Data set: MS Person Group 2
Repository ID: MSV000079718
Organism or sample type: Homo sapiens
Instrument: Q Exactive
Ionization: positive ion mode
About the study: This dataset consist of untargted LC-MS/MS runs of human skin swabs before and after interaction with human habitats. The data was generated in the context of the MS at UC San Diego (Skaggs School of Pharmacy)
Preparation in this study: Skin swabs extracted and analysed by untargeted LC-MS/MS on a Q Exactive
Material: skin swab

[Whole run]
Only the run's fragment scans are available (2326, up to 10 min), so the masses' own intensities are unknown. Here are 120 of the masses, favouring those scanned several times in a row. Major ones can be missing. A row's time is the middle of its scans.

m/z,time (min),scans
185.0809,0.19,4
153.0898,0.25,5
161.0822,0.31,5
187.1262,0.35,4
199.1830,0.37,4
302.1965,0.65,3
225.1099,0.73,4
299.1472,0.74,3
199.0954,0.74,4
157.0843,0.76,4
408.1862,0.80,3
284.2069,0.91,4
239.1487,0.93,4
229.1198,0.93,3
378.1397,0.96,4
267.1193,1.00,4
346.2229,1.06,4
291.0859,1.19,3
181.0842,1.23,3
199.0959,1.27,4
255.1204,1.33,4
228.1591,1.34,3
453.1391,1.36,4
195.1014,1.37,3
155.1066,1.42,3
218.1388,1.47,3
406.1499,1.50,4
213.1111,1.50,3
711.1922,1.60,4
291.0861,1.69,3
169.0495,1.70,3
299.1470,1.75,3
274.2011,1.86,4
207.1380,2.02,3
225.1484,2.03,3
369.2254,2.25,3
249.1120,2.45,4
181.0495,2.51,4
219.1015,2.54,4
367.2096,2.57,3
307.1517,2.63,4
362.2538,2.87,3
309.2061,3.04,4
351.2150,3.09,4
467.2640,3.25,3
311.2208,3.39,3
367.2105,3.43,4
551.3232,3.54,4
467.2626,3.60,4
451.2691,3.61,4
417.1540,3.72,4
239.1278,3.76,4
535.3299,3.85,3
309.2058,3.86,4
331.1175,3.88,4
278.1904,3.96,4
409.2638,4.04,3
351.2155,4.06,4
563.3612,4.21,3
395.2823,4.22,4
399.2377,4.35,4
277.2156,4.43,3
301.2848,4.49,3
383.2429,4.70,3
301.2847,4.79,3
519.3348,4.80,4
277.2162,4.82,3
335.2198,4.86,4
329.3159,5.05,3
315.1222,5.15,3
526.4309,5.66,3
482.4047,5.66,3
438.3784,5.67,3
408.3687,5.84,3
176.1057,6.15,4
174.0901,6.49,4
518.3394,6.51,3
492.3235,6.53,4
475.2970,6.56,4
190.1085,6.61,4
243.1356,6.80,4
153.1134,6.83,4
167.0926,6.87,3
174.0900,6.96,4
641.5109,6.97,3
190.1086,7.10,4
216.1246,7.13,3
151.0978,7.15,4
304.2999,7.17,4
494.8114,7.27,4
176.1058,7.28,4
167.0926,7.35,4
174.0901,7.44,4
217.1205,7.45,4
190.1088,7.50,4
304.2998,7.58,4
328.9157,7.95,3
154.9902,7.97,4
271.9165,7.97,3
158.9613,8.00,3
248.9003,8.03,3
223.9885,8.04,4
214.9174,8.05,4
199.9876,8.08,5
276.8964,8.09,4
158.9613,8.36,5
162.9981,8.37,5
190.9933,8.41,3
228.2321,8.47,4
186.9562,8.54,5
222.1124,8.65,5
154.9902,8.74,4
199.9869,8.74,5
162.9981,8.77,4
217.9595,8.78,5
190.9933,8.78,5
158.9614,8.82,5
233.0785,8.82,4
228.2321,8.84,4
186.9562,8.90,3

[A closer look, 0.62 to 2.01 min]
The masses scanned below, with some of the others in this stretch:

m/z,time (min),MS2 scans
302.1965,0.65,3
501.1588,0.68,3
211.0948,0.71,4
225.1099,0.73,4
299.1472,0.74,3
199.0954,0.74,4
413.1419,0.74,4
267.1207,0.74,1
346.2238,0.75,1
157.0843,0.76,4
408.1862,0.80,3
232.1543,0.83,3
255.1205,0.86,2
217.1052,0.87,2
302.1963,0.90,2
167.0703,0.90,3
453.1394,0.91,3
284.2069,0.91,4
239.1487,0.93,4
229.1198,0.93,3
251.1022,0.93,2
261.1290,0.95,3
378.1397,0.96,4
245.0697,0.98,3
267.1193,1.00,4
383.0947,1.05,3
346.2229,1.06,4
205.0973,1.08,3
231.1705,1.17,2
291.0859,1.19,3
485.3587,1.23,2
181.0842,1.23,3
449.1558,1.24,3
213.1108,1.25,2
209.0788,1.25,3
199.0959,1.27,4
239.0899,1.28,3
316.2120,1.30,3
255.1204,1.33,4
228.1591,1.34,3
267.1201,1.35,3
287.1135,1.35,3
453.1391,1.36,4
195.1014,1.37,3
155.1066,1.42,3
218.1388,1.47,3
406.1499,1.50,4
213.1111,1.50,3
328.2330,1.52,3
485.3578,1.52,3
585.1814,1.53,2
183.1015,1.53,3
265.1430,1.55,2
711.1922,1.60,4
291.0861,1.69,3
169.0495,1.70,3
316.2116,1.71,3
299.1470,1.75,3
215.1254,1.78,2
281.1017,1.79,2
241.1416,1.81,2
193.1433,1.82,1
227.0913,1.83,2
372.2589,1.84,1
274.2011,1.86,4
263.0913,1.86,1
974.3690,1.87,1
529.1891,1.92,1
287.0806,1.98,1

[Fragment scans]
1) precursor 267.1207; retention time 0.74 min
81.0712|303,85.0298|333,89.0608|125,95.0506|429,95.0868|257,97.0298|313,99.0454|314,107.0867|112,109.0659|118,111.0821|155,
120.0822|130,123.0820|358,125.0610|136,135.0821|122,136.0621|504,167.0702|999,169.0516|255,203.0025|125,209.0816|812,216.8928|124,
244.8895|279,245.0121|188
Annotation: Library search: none. No confident formula. Fragments with one fitting formula: 136.0621 C5H6N5+. Commonly read as 136.0621 (protonated adenine), though other structures fit.

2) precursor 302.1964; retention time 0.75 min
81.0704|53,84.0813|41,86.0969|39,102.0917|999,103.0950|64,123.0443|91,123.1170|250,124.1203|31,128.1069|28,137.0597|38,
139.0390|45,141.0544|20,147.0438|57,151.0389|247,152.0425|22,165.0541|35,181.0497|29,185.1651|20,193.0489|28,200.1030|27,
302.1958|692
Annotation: [M+H]+ of C15H27NO5, probably CC1(C)CC(OC(=O)CCC(=O)O)CC(C)(C)N1CCO. (p = 0.71).
Possible structures for C15H27NO5 [M+H]+ (probability): CC1(C)CC(OC(=O)CCC(=O)O)CC(C)(C)N1CCO 0.71 | other 0.29
Peak assignments: m/z 81.0704 C6H9+ | m/z 84.0813 C5H10N+ tetrahydropyridinium (piperidine type) | m/z 102.0917 C5H12NO+ | m/z 123.0443 C7H7O2+ | m/z 123.1170 C9H15+ | m/z 139.0390 C7H7O3+ | m/z 147.0438 C9H7O2+ | m/z 151.0389 C8H7O3+ | m/z 302.1958 C15H28NO5+ precursor

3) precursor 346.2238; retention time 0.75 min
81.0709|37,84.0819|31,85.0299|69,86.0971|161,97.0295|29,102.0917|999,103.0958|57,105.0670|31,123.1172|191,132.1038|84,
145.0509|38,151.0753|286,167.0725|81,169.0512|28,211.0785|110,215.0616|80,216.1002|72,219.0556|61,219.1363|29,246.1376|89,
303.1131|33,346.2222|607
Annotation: Ion C17H32NO6+, likely [M+H]+ of C17H31NO6; structure open. A better scan would help confirm this. (p = 0.79).
Possible structures for C17H31NO6 [M+H]+ (probability): CC1(C)CC(OC(=O)CCC(=O)OCCO)CC(C)(C)N1CCO (in silico) 0.11 | CC1(C)CC(OCCOC(=O)CCC(=O)O)CC(C)(C)N1CCO (in silico) 0.04 | other 0.85
Peak assignments: m/z 86.0971 C5H12N+ | m/z 102.0917 C5H12NO+ | m/z 123.1172 C9H15+ | m/z 151.0753 C9H11O2+ | m/z 346.2222 C17H32NO6+ precursor

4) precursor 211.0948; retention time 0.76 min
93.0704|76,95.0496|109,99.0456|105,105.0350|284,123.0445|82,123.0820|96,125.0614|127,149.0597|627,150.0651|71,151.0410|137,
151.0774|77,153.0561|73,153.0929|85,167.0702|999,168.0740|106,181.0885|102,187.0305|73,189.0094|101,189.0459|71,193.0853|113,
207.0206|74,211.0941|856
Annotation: Best ion formula, uncertain: C9H16NaO4+. This spectrum alone may not be enough to confirm it.

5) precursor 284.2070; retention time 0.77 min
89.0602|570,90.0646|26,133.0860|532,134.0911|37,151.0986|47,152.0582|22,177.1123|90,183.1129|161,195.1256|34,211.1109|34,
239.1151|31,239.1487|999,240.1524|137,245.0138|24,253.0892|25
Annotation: Best ion formula, uncertain: C12H30NO6+. This spectrum alone may not be enough to confirm it. (p = 0.68).
Peak assignments: m/z 89.0602 C4H9O2+ | m/z 133.0860 C6H13O3+ | m/z 239.1487 C10H23O6+ (C2H7N lost)

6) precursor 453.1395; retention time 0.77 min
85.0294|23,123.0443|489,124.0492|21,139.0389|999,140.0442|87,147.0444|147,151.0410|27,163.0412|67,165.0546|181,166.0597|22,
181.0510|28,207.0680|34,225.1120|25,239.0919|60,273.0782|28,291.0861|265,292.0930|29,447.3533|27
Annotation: [M+H]+ of C21H24O11; a weak lead is Catechin 7-O-glucopyranoside, OCC1OC(Oc2cc(O)c3c(c2)OC(c2ccc(O)c(O)c2)C(O)C3)C(O)C(O)C1O or something close to it. (p = 0.50). Likely class: Flavonoids.
Peak assignments: m/z 123.0443 C7H7O2+ | m/z 139.0389 C7H7O3+ | m/z 147.0444 C9H7O2+ | m/z 165.0546 C9H9O3+ | m/z 239.0919 C12H15O5+ | m/z 291.0861 C15H15O6+

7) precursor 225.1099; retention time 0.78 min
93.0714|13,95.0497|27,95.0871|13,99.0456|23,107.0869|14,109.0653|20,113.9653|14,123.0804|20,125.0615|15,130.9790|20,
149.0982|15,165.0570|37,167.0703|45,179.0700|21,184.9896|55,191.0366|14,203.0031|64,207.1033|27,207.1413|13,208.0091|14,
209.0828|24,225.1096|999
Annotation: Best ion formula, uncertain: C10H18NaO4+. A better scan would help confirm this.

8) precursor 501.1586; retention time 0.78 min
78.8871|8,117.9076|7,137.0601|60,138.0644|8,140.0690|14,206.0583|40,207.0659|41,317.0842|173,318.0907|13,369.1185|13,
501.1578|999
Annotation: [M+Na]+ of C20H30O13; a weak lead is COc1cc(OC)c(OC2OC(COC3OCC(O)(CO)C3O)C(O)C(O)C2O)c(OC)c1 or something close to it. (p = 0.51).
Peak assignments: m/z 137.0601 C8H9O2+ | m/z 206.0583 C11H10O4+• | m/z 207.0659 C11H11O4+ | m/z 317.0842 C11H18NaO9+ | m/z 369.1185 C17H21O9+ | m/z 501.1578 C20H30NaO13+ precursor

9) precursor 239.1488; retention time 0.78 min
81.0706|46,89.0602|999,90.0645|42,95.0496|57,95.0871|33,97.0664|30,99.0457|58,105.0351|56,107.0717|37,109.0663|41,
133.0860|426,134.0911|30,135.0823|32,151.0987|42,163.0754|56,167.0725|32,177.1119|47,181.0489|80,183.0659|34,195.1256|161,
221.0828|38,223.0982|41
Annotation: [M+H]+ of C10H22O6; a weak lead is pentaethylene glycol, OCCOCCOCCOCCOCCO or something close to it. A better scan would help confirm this. (p = 0.54).
Possible structures for C10H22O6 [M+H]+ (probability): pentaethylene glycol, OCCOCCOCCOCCOCCO 0.46 | other 0.54
Peak assignments: m/z 81.0706 C6H9+ | m/z 89.0602 C4H9O2+ | m/z 95.0496 C6H7O+ | m/z 133.0860 C6H13O3+ | m/z 177.1119 C8H17O4+ (C2H6O2 lost)

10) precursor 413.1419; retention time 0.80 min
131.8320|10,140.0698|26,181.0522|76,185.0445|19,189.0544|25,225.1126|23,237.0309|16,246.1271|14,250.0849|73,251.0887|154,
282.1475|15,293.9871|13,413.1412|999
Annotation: Ion C17H26NaO10+, likely [M+Na]+ of C17H26O10; structure open. A better scan would help confirm this. (p = 0.92).
Possible structures for C17H26O10 [M+Na]+ (probability): COc1cc(CC(O)CO)cc(OC)c1OC1OC(CO)C(O)C(O)C1O 0.43 | other 0.57
Peak assignments: m/z 185.0445 C8H9O5+ | m/z 189.0544 C11H9O3+ | m/z 225.1126 C12H17O4+ | m/z 251.0887 C11H16NaO5+ | m/z 413.1412 C17H26NaO10+ precursor

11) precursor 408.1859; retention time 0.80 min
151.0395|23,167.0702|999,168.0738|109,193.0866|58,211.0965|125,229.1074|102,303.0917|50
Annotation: Appears at about the same time as scan 10, and the two masses fit one molecule, C17H26O10, as [M+Na]+ there and [M+NH4]+ here. [M+NH4]+ of C17H26O10; a weak lead is COc1cc(CC(O)CO)cc(OC)c1OC1OC(CO)C(O)C(O)C1O or something close to it. (p = 0.53).
Peak assignments: m/z 167.0702 C9H11O3+ | m/z 193.0866 C11H13O3+ | m/z 211.0965 C11H15O4+ | m/z 229.1074 C11H17O5+

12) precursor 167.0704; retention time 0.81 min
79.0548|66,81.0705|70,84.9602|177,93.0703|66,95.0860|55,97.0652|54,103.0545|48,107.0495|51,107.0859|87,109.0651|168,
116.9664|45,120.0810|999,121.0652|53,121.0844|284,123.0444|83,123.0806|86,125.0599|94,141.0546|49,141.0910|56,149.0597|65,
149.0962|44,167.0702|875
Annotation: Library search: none. No confident formula. Fragments with one fitting formula: 125.0599 C7H9O2+, 123.0444 C7H7O2+, 121.0652 C8H9O+, 109.0651 C7H9O+, 107.0859 C8H11+, 107.0495 C7H7O+, 97.0652 C6H9O+, 95.0860 C7H11+, 93.0703 C7H9+, 81.0705 C6H9+, 79.0548 C6H7+.

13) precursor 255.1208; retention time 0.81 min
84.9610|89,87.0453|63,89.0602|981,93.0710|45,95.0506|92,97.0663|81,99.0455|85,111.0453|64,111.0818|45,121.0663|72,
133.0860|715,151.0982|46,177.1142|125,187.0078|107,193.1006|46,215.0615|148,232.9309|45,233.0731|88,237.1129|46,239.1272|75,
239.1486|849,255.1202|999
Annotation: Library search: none. No confident formula. Fragments with one fitting formula: 133.0860 C6H13O3+, 89.0602 C4H9O2+. Commonly read as 133.0860 (polyethylene glycol unit), 89.0602 (polyethylene glycol unit), though other structures fit.

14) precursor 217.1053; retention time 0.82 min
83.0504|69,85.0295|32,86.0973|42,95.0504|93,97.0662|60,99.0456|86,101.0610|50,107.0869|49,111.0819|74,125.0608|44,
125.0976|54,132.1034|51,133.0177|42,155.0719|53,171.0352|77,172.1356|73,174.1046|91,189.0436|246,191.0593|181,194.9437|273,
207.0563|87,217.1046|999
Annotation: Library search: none. No confident formula. Fragments with one fitting formula: 86.0973 C5H12N+. Commonly read as 86.0973 (leucine or isoleucine immonium), though other structures fit.

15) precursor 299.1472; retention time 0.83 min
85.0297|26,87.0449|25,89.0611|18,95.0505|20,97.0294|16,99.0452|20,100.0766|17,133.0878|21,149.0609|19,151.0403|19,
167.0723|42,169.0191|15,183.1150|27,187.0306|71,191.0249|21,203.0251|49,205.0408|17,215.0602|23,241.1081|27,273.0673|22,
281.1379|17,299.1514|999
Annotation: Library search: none. No confident formula. Neutral losses: H2O to 281.1379. Fragments with one fitting formula: 87.0449 C4H7O2+.

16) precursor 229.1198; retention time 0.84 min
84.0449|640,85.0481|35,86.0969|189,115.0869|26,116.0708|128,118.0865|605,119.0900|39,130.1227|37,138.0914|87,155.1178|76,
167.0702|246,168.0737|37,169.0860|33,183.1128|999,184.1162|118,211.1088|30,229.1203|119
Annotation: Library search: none. No confident formula. Fragments with one fitting formula: 138.0914 C8H12NO+, 118.0865 C5H12NO2+, 116.0708 C5H10NO2+, 86.0969 C5H12N+, 84.0449 C4H6NO+. Commonly read as 86.0969 (leucine or isoleucine immonium), 84.0449 (glutamate or glutamine fragment), though other structures fit.

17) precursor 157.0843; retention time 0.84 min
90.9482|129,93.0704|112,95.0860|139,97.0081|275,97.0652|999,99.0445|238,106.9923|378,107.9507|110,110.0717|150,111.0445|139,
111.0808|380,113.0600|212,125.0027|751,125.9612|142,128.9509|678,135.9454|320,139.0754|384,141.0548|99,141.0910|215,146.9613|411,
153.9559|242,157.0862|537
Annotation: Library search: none. No confident formula. Fragments with one fitting formula: 141.0548 C7H9O3+, 113.0600 C6H9O2+, 111.0808 C7H11O+, 111.0445 C6H7O2+, 99.0445 C5H7O2+.

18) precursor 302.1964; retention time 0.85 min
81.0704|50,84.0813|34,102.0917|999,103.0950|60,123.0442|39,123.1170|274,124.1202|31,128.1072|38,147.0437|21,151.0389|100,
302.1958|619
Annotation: [M+H]+ of C15H27NO5, probably CC1(C)CC(OC(=O)CCC(=O)O)CC(C)(C)N1CCO. (p = 0.71).
Possible structures for C15H27NO5 [M+H]+ (probability): CC1(C)CC(OC(=O)CCC(=O)O)CC(C)(C)N1CCO 0.71 | other 0.29
Peak assignments: m/z 81.0704 C6H9+ | m/z 102.0917 C5H12NO+ | m/z 123.1170 C9H15+ | m/z 151.0389 C8H7O3+ | m/z 302.1958 C15H28NO5+ precursor

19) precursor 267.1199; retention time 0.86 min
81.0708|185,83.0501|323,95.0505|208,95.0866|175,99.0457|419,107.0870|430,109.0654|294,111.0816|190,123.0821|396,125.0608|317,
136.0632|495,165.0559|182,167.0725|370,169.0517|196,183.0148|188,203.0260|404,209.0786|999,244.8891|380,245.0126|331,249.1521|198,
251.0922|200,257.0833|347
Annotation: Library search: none. No confident formula. Fragments with one fitting formula: 109.0654 C7H9O+.

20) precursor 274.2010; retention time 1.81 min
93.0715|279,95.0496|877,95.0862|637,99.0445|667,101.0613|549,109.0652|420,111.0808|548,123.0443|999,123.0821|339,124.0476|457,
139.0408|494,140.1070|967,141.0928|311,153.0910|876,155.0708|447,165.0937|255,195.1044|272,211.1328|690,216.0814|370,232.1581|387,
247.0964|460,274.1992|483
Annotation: Best ion formula, uncertain: C14H28NO4+. A better scan would help confirm this.

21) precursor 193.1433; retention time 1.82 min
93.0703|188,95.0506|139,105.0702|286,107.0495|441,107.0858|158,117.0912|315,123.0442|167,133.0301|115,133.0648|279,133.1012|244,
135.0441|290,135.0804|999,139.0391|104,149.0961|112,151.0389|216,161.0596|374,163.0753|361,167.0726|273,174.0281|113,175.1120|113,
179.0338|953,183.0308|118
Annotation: Ion C9H21O4+, likely [M+H]+ of C9H20O4; structure open. Much of the strong signal is not assigned to this ion.

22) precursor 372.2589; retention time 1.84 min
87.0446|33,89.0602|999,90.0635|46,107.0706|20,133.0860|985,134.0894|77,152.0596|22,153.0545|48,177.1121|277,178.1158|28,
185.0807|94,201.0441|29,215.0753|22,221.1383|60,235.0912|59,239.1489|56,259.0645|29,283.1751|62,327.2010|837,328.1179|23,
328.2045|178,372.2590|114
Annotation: Ion C16H38NO8+, likely [M+NH4]+ of C16H34O8; structure open. (p = 0.87).
Peak assignments: m/z 89.0602 C4H9O2+ | m/z 133.0860 C6H13O3+ | m/z 153.0545 C8H9O3+ | m/z 177.1121 C8H17O4+ | m/z 185.0807 C9H13O4+ | m/z 239.1489 C10H23O6+ | m/z 283.1751 C12H27O7+ (C4H11NO lost) | m/z 327.2010 C14H31O8+ (C2H7N lost) | m/z 372.2590 C16H38NO8+ precursor

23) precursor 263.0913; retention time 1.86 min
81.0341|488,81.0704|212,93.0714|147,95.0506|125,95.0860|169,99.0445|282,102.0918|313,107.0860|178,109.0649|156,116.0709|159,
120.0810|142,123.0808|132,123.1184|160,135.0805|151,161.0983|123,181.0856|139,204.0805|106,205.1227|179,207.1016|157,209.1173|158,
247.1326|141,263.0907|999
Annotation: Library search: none. No confident formula. Fragments with one fitting formula: 120.0810 C8H10N+, 116.0709 C5H10NO2+, 109.0649 C7H9O+, 107.0860 C8H11+, 102.0918 C5H12NO+, 99.0445 C5H7O2+, 95.0860 C7H11+, 81.0704 C6H9+, 81.0341 C5H5O+. Commonly read as 120.0810 (phenylalanine immonium), though other structures fit.

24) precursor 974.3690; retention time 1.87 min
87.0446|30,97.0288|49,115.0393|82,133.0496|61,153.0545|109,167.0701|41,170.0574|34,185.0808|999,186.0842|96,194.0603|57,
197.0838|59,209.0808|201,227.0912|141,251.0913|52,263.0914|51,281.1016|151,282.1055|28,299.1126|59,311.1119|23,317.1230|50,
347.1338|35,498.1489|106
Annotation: Best ion formula, uncertain: C40H64NO26+. (p = 0.67).
Peak assignments: m/z 97.0288 C5H5O2+ | m/z 115.0393 C5H7O3+ | m/z 133.0496 C5H9O4+ | m/z 153.0545 C8H9O3+ | m/z 167.0701 C9H11O3+ | m/z 185.0808 C9H13O4+ | m/z 194.0603 C13H8NO+ | m/z 209.0808 C11H13O4+ | m/z 227.0912 C11H15O5+ | m/z 251.0913 C13H15O5+ | m/z 263.0914 C14H15O5+ | m/z 281.1016 C14H17O6+ | m/z 299.1126 C14H19O7+ | m/z 317.1230 C14H21O8+ | m/z 498.1489 C36H20NO2+

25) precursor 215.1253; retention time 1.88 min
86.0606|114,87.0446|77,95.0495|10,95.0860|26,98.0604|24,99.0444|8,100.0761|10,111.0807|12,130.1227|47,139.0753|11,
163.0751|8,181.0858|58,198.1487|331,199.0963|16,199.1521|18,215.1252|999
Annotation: Elutes with scan 21, and together they fit one molecule, C9H20O4, as [M+H]+ there and [M+Na]+ here. So this ion is probably C9H20NaO4+.

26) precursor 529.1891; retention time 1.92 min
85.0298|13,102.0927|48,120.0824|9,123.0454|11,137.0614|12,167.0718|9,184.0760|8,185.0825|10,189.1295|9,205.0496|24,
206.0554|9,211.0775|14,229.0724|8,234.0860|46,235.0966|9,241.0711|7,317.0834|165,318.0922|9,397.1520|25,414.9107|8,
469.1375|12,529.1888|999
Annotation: The ion is C22H34NaO13+. This ion alone may not settle the call.

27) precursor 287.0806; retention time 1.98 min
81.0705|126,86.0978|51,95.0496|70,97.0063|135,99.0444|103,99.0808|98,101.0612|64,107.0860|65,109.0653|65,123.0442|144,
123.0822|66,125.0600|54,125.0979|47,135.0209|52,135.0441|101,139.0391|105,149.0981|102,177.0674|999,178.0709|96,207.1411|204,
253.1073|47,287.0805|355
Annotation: Ion C9H21O6P2+, likely [M+H]+ of C9H20O6P2; structure open. (p = 0.84).
Possible structures for C9H20O6P2 [M+H]+ (probability): CCC1(COP(C)(=O)OC)COP(C)(=O)OC1 0.49 | COP1(=O)OC(C)(P(=O)(OC)OC)CC1(C)C 0.07 | other 0.44
Peak assignments: m/z 81.0705 C6H9+ | m/z 95.0496 C6H7O+ | m/z 99.0444 C5H7O2+ | m/z 99.0808 C6H11O+ | m/z 107.0860 C8H11+ | m/z 109.0653 C7H9O+ | m/z 123.0442 C7H7O2+ | m/z 125.0600 C7H9O2+ | m/z 135.0209 C4H8O3P+ | m/z 135.0441 C8H7O2+ | m/z 139.0391 C7H7O3+ | m/z 177.0674 C7H14O3P+ | m/z 287.0805 C9H21O6P2+ precursor

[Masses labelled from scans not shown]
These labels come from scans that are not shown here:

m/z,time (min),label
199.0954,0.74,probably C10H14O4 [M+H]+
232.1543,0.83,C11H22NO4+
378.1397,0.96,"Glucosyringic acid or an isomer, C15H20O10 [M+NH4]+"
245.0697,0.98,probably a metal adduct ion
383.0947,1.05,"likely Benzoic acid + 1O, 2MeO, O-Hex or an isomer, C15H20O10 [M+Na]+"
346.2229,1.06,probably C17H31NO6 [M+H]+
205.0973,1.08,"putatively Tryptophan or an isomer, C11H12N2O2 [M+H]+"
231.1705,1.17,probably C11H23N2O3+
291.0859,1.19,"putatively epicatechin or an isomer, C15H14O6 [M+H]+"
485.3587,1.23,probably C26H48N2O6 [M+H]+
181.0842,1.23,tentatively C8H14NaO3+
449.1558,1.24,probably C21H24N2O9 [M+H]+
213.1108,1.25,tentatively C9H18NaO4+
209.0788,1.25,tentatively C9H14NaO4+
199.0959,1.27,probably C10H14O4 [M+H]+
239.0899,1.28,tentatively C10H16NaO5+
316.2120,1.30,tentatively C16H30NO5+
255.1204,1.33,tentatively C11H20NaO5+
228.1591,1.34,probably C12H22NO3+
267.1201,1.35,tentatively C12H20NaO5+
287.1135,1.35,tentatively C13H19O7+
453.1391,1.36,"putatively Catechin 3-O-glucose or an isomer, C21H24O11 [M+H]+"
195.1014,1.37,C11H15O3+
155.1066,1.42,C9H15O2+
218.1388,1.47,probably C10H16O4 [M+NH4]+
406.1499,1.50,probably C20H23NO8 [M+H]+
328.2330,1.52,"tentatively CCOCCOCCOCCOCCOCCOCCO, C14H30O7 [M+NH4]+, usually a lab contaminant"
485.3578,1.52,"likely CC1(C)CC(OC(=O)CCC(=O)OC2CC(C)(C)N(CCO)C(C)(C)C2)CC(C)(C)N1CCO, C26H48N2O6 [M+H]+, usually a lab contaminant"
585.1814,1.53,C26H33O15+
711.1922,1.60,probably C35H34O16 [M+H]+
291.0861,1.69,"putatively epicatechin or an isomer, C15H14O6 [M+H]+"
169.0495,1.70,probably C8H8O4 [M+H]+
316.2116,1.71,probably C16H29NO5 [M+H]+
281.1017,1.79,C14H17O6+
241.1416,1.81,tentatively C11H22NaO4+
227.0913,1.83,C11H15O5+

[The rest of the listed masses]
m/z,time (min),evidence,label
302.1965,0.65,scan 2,"likely CC1(C)CC(OC(=O)CCC(=O)O)CC(C)(C)N1CCO, C15H27NO5 [M+H]+, usually a lab contaminant"
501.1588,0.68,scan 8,"tentatively COc1cc(OC)c(OC2OC(COC3OCC(O)(CO)C3O)C(O)C(O)C2O)c(OC)c1 or an isomer, C20H30O13 [M+Na]+"
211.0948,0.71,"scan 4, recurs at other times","tentatively C9H16NaO4+ (perhaps background, or a peak's tail)"
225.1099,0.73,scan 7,tentatively C10H18NaO4+
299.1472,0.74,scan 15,no label
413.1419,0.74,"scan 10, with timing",probably [M+Na]+ of the molecule that gives 408.1862 (tentatively COc1cc(CC(O)CO)cc(OC)c1OC1OC(CO)C(O)C(O)C1O or an isomer)
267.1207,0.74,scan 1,no label
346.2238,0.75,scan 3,probably C17H31NO6 [M+H]+
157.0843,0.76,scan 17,no label
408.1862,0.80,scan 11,"tentatively COc1cc(CC(O)CO)cc(OC)c1OC1OC(CO)C(O)C(O)C1O or an isomer, C17H26O10 [M+NH4]+"
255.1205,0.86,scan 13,no label
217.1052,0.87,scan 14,no label
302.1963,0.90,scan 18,"likely CC1(C)CC(OC(=O)CCC(=O)O)CC(C)(C)N1CCO, C15H27NO5 [M+H]+, usually a lab contaminant"
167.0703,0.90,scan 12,no label
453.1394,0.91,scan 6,"tentatively Catechin 7-O-glucopyranoside or an isomer, C21H24O11 [M+H]+"
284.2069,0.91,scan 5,tentatively C12H30NO6+
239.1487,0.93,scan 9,"tentatively pentaethylene glycol or an isomer, C10H22O6 [M+H]+, usually a lab contaminant"
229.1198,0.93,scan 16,no label
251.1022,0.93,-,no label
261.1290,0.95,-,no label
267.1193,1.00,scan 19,no label
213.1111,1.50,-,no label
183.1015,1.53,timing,probably [M+H-H2O]+ of the molecule that gives 218.1388 (C10H16O4)
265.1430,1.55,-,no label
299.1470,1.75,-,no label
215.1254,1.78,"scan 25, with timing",probably [M+Na]+ of the molecule that gives 193.1433 (C9H20O4)
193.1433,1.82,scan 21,probably C9H20O4 [M+H]+ (the spectrum may be mixed)
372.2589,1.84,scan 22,"probably C16H34O8 [M+NH4]+, in a PEG-type series, so probably a contaminant"
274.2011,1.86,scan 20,tentatively C14H28NO4+
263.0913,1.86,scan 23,no label
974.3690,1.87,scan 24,tentatively C40H64NO26+
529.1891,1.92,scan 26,probably C22H34NaO13+
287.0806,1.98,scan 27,probably C9H20O6P2 [M+H]+

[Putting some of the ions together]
- At 0.80 min, 2 masses probably come from one molecule, tentatively COc1cc(CC(O)CO)cc(OC)c1OC1OC(CO)C(O)C(O)C1O or an isomer (C17H26O10): 408.1862 [M+NH4]+ and 413.1419 [M+Na]+.
- At 1.47 min, 2 masses probably come from one molecule, C10H16O4: 218.1388 [M+NH4]+ and 183.1015 [M+H-H2O]+.
- At 1.82 min, 2 masses probably come from one molecule, C9H20O4: 193.1433 [M+H]+ and 215.1254 [M+Na]+.